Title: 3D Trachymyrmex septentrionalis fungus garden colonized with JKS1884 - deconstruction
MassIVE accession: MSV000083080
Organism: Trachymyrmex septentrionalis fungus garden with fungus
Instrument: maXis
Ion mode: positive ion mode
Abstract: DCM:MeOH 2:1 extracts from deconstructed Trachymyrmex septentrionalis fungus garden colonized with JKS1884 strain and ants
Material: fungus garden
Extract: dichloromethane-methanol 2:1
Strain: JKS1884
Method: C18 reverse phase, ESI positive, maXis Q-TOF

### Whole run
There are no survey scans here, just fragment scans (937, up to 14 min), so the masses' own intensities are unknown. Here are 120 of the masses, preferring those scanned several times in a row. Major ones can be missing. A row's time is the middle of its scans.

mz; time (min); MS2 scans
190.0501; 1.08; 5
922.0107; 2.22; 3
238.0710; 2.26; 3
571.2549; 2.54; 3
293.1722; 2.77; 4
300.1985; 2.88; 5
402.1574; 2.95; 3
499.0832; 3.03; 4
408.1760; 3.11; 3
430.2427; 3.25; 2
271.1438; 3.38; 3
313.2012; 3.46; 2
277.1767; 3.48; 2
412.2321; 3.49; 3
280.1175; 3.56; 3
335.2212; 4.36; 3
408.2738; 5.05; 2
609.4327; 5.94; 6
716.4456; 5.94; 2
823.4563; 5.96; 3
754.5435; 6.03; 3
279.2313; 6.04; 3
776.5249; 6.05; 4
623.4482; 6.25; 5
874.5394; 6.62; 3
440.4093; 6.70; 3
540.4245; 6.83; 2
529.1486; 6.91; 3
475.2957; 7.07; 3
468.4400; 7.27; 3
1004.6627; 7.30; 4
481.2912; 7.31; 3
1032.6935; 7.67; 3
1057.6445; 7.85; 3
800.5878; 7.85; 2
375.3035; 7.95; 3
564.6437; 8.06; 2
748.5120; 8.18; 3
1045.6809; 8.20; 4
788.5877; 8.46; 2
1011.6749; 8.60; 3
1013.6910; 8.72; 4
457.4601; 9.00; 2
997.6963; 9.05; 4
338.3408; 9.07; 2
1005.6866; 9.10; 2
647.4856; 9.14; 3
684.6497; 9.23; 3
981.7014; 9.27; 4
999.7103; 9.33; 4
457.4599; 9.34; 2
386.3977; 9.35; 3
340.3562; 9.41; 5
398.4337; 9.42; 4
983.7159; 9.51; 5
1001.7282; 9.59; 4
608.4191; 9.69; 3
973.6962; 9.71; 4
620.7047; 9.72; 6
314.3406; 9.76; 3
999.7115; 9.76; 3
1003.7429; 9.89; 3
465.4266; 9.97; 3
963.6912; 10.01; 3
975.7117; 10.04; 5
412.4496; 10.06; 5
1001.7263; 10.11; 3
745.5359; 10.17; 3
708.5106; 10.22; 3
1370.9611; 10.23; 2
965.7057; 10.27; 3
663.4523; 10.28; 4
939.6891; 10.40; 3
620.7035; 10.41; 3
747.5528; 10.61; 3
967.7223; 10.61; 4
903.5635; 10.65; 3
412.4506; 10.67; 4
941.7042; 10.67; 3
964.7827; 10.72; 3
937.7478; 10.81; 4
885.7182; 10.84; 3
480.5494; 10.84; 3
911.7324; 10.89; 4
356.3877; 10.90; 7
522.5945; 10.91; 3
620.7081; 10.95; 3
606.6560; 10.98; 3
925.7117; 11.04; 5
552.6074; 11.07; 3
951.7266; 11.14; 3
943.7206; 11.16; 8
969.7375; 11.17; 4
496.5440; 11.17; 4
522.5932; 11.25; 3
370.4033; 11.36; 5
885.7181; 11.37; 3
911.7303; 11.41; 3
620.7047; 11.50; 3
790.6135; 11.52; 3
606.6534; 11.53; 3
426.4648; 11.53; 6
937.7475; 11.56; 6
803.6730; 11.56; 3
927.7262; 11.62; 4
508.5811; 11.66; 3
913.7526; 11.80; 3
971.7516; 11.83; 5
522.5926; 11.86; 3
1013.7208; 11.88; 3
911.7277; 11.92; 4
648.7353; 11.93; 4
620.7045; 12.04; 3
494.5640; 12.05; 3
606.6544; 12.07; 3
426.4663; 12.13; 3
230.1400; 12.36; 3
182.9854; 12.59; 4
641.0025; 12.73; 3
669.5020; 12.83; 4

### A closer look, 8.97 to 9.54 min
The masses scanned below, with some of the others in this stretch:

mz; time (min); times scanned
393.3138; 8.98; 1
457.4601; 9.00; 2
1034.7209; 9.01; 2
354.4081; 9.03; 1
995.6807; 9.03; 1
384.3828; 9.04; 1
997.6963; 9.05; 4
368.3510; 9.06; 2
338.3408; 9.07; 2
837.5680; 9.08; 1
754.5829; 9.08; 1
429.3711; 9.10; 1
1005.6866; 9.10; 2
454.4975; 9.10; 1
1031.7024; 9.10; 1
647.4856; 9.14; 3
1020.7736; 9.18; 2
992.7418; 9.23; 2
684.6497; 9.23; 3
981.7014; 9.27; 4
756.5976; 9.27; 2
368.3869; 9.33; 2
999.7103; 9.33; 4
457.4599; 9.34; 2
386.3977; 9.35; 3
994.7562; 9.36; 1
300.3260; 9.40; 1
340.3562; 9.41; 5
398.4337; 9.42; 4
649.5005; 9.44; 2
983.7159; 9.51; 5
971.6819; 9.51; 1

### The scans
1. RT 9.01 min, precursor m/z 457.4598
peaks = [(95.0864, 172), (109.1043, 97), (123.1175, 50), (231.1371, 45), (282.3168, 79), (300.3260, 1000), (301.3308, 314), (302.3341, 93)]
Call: Tentative composition C29H61O3+. A better scan would help confirm this. Much of the strong signal is not assigned to this ion.

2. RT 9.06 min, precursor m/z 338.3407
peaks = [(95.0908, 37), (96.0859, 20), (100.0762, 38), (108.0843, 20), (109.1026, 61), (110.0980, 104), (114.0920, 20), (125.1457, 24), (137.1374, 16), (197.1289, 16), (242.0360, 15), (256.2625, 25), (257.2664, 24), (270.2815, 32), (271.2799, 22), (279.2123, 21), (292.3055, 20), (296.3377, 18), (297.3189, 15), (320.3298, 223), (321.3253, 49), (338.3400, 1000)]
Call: By mass alone: 114.0920 C6H12NO+, 100.0762 C5H10NO+. No confident formula. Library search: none.

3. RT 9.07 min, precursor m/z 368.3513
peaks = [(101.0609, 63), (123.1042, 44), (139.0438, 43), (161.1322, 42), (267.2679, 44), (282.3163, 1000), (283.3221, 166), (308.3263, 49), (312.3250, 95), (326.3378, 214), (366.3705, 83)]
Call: Ion formula C23H46NO2+; adduct and structure open. A better scan would help confirm this. Confidence 0.93.
Fragment ions: 161.1322: C12H17+; 267.2679: C18H35O+; 282.3163: C19H40N+ (C4H6O2 lost); 312.3250: C20H42NO+ (C3H4O lost)

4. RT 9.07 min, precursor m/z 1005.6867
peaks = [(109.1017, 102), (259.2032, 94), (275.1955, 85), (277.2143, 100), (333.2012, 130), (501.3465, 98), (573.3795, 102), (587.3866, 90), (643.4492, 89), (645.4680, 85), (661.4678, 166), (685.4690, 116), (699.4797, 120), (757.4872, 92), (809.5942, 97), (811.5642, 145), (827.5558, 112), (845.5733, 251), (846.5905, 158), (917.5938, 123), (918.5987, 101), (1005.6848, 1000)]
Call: By mass alone: 109.1017 C8H13+. No confident formula. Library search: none.

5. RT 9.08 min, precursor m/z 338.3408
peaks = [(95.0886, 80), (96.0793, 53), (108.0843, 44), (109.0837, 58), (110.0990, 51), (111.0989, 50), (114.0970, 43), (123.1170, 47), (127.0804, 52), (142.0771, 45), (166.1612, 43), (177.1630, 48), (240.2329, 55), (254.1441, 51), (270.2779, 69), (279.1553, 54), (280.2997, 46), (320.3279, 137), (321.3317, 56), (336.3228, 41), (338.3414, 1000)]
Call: Tentative composition C22H44NO+. A better scan would help confirm this.

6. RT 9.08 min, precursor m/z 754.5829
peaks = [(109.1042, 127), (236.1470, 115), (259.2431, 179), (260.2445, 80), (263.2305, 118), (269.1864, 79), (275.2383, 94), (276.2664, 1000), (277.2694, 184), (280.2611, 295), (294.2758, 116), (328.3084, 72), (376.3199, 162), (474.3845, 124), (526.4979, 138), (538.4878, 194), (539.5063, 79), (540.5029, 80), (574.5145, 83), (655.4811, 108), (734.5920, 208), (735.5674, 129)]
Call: Ion formula C43H80NO9+; adduct and structure open. A better scan would help confirm this.

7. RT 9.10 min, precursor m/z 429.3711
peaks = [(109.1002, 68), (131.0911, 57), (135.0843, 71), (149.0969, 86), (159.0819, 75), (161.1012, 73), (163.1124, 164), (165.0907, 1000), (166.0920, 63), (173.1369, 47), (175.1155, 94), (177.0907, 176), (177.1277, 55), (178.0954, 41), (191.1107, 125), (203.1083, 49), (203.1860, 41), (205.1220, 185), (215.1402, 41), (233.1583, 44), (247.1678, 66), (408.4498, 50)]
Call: Ranked ion formulas (unconfirmed): C29H49O2+, score 0.68. If C29H49O2+: fragments: 205.1220 C13H17O2+, 177.1277 C12H17O+, 177.0907 C11H13O2+, 165.0907 C10H13O2+, 163.1124 C11H15O+, 149.0969 C10H13O+. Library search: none.

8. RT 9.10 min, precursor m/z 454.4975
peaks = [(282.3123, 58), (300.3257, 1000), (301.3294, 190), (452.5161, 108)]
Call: Tentative composition C30H64NO+. Confidence 0.81.
Fragment ions: 300.3257: C19H42NO+

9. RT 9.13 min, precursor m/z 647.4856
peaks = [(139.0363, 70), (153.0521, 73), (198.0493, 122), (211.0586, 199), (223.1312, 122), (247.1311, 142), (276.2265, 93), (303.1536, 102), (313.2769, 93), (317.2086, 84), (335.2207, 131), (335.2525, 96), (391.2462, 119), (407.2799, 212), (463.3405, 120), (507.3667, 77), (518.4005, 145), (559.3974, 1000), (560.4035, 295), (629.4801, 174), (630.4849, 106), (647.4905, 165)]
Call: Tentative composition C37H68NaO7+.
Fragment ions: 139.0363: C5H8NaO3+; 153.0521: C6H10NaO3+; 211.0586: C8H12NaO5+; 223.1312: C11H20NaO3+; 247.1311: C13H20NaO3+; 317.2086: C18H30NaO3+; 391.2462: C21H36NaO5+; 407.2799: C24H39O5+; 559.3974: C32H56NaO6+ (C5H12O lost); 630.4849: C37H67NaO6+•; 647.4905: C37H68NaO7+ (precursor)

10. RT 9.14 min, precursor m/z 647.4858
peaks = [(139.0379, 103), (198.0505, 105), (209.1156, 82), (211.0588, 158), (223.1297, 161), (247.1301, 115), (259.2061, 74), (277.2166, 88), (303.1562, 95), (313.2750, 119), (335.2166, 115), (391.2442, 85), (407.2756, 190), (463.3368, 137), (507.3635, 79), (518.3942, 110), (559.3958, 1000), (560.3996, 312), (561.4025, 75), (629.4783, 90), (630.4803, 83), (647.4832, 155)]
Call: Tentative composition C37H68NaO7+.
Fragment ions: 209.1156: C10H18NaO3+; 211.0588: C8H12NaO5+; 223.1297: C11H20NaO3+; 247.1301: C13H20NaO3+; 259.2061: C18H27O+; 277.2166: C18H29O2+; 303.1562: C16H24NaO4+; 313.2750: C19H37O3+; 391.2442: C21H36NaO5+; 407.2756: C22H40NaO5+; 559.3958: C32H56NaO6+ (C5H12O lost); 629.4783: C37H66NaO6+ (H2O lost); 647.4832: C37H68NaO7+ (precursor)

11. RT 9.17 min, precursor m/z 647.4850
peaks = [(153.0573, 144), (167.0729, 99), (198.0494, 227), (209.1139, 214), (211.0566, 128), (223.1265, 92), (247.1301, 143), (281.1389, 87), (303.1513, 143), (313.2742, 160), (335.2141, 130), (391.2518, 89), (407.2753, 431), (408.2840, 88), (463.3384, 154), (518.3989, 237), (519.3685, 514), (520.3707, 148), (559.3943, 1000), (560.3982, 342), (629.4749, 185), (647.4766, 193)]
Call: Neutral losses: H2O to 629.4749. Ranked ion formulas (unconfirmed): C34H67N2O9+, score 0.24. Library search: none.

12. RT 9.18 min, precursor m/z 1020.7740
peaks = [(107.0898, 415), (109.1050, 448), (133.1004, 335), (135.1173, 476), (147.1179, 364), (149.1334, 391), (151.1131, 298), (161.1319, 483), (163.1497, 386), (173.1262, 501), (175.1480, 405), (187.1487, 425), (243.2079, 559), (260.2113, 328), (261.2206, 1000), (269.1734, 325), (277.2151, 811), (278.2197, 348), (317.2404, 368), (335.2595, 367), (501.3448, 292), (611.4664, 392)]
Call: By mass alone: 161.1319 C12H17+, 149.1334 C11H17+, 147.1179 C11H15+, 135.1173 C10H15+. No confident formula. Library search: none.

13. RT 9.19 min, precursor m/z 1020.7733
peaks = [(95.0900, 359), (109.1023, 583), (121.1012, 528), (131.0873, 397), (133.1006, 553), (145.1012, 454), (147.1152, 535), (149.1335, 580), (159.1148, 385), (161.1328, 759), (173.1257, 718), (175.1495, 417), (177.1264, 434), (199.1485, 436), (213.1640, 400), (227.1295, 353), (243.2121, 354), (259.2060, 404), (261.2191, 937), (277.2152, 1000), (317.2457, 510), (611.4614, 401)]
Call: By mass alone: 161.1328 C12H17+, 149.1335 C11H17+, 145.1012 C11H13+, 133.1006 C10H13+, 121.1012 C9H13+, 109.1023 C8H13+. No confident formula. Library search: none.

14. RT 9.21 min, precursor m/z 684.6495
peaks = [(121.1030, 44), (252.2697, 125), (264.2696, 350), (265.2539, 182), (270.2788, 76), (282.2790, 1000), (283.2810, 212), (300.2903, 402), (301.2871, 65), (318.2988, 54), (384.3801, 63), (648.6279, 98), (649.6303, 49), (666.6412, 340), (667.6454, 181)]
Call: Tentatively the lipid Cer 42:0;O4 (C42H85NO5, [M+H]+). Confidence 0.53.
Fragment ions: 252.2697: C17H34N+; 264.2696: C18H34N+; 265.2539: C18H33O+; 270.2788: C17H36NO+; 282.2790: C18H36NO+; 300.2903: C18H38NO2+; 648.6279: C42H82NO3+ (2 H2O lost); 666.6412: C42H84NO4+ (H2O lost)

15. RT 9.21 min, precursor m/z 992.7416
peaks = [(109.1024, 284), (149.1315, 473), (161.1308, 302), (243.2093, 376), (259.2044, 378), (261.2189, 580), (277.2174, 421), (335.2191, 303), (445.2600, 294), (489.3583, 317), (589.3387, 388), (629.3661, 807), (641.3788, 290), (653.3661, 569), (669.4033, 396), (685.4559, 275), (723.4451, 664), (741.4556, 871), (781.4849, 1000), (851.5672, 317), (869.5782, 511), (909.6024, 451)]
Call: No confident formula. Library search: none.

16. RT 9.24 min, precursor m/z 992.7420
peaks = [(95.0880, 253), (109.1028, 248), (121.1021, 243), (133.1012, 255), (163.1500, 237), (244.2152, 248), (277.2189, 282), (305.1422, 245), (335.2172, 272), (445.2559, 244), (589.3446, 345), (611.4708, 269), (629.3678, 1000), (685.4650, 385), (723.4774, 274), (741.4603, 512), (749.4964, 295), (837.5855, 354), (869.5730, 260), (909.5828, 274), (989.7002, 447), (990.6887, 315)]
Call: By mass alone: 133.1012 C10H13+, 121.1021 C9H13+. No confident formula. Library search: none.

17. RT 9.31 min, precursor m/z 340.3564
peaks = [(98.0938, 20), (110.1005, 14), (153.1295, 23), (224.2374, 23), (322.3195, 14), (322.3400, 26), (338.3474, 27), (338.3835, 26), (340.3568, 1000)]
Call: Ion formula C22H46NO+; adduct and structure open. A better scan would help confirm this.

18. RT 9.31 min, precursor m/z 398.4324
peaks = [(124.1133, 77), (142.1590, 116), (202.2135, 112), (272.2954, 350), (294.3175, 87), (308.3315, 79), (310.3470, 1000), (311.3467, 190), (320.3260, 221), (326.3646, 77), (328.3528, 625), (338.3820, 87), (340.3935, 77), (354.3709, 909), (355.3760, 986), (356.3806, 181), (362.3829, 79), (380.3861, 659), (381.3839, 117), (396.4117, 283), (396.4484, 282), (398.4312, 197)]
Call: By mass alone: 142.1590 C9H20N+. No confident formula. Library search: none.

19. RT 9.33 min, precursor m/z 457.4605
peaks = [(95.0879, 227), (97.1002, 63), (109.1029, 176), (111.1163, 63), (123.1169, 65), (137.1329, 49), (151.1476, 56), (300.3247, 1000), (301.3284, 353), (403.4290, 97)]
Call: By mass alone: 151.1476 C11H19+, 123.1169 C9H15+, 111.1163 C8H15+. No confident formula. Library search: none.

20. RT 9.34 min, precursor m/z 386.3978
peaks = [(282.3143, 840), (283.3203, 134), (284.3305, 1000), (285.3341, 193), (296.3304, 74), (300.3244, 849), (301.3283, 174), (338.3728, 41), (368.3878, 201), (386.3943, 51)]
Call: Tentative composition C24H52NO2+. This ion alone may not settle the call.

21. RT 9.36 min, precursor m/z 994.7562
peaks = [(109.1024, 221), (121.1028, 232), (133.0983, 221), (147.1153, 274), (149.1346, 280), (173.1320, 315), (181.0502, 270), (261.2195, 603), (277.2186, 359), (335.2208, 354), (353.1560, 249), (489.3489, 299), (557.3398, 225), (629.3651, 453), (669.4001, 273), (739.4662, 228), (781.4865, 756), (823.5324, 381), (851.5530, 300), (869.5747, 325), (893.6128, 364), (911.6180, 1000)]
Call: By mass alone: 173.1320 C13H17+. No confident formula. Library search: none.

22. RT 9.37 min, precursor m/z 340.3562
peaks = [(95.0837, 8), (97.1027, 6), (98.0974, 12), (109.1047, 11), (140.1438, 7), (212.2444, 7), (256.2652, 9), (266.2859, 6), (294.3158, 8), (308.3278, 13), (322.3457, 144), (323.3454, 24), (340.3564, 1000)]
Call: C22H46NO+; most likely C22H45NO as [M+H]+. No structure assigned. Confidence 0.89.
Fragment ions: 98.0974: C6H12N+; 140.1438: C9H18N+; 256.2652: C16H34NO+ (C6H12 lost); 266.2859: C18H36N+ (C4H10O lost); 294.3158: C20H40N+ (C2H6O lost); 322.3457: C22H44N+ (H2O lost); 340.3564: C22H46NO+ (precursor)
Possible structures for C22H45NO [M+H]+ (probability): 2-[[(Z)-icos-11-enyl]amino]ethanol, CCCCCCCCC=CCCCCCCCCCCNCCO 0.28; 3-(nonadec-1-enylamino)propan-1-ol, CCCCCCCCCCCCCCCCCC=CNCCCO 0.06; CCCCCCCCCCCCCCCCC1CCC(O)C(C)N1 (in silico) 0.03; not listed 0.63

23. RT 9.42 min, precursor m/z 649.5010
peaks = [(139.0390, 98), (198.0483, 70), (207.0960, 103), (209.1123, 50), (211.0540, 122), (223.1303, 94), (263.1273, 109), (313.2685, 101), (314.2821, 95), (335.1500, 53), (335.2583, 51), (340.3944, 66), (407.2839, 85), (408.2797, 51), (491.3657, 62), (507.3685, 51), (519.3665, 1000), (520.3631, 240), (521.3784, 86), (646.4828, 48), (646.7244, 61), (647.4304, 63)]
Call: Tentative composition C37H70NaO7+. A better scan would help confirm this. Confidence 0.76.
Fragment ions: 139.0390: C7H7O3+; 223.1303: C11H20NaO3+; 335.2583: C21H35O3+; 507.3685: C28H52NaO6+; 519.3665: C29H52NaO6+

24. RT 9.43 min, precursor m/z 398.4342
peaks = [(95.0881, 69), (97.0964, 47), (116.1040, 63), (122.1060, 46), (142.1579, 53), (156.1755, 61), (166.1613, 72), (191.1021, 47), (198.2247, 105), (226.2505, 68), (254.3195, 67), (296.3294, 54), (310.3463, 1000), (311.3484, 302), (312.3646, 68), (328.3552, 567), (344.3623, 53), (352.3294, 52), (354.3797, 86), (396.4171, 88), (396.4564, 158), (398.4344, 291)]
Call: Tentative composition C26H56NO+.

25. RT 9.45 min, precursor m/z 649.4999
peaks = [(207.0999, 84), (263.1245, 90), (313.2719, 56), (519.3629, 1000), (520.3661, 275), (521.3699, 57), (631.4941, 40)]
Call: Tentative composition C37H70NaO7+. A better scan would help confirm this.

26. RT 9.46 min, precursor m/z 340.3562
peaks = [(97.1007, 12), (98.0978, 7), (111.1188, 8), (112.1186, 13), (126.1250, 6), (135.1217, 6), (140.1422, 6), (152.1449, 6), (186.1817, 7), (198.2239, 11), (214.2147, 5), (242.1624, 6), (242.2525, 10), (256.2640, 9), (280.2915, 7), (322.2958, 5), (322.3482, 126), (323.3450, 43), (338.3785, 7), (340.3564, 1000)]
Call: C22H46NO+; most likely C22H45NO as [M+H]+. No structure assigned. Confidence 0.87.
Fragment ions: 97.1007: C7H13+; 256.2640: C16H34NO+ (C6H12 lost); 322.3482: C22H44N+ (H2O lost); 340.3564: C22H46NO+ (precursor)
Possible structures for C22H45NO [M+H]+ (probability): 2-[[(Z)-icos-11-enyl]amino]ethanol, CCCCCCCCC=CCCCCCCCCCCNCCO 0.28; 3-(nonadec-1-enylamino)propan-1-ol, CCCCCCCCCCCCCCCCCC=CNCCCO 0.06; CCCCCCCCCCCCCCCCC1CCC(O)C(C)N1 (in silico) 0.03; not listed 0.63

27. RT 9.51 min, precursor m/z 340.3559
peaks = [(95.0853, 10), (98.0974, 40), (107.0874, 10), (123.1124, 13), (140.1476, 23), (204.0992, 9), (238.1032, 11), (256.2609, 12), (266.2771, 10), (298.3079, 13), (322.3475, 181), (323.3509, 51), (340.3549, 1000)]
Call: Neutral losses: H2O to 322.3475. Ranked ion formulas (unconfirmed): C22H46NO+, score 0.90. Top candidate: [M+H]+ of C22H45NO. If C22H46NO+: fragment formulas: 322.3475 C22H44N+, 98.0974 C6H12N+, 95.0853 C7H11+. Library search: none.

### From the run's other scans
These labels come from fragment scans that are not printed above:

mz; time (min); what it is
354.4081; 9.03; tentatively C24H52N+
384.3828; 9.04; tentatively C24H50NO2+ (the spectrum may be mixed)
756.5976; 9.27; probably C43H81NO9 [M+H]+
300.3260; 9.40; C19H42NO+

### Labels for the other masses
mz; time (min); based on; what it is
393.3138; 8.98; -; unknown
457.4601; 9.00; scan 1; tentatively C29H61O3+ (the spectrum may be mixed)
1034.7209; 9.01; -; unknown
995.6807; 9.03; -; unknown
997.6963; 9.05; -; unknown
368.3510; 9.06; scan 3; probably C23H46NO2+
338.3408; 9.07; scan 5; tentatively C22H44NO+
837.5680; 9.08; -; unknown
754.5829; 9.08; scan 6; probably C43H80NO9+
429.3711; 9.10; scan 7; unknown
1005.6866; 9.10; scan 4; unknown
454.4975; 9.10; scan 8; tentatively C30H64NO+
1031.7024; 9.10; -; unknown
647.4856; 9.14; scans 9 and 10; tentatively C37H68NaO7+
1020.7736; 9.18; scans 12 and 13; unknown
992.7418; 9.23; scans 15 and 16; unknown
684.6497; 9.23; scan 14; tentatively Cer 42:0;O4, C42H85NO5 [M+H]+
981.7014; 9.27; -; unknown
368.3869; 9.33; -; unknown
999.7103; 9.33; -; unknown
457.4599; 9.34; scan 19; unknown
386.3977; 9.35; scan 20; tentatively C24H52NO2+
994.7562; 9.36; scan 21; unknown
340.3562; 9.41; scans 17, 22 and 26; probably C22H45NO [M+H]+
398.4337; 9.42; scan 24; tentatively C26H56NO+
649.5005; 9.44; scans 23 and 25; tentatively C37H70NaO7+
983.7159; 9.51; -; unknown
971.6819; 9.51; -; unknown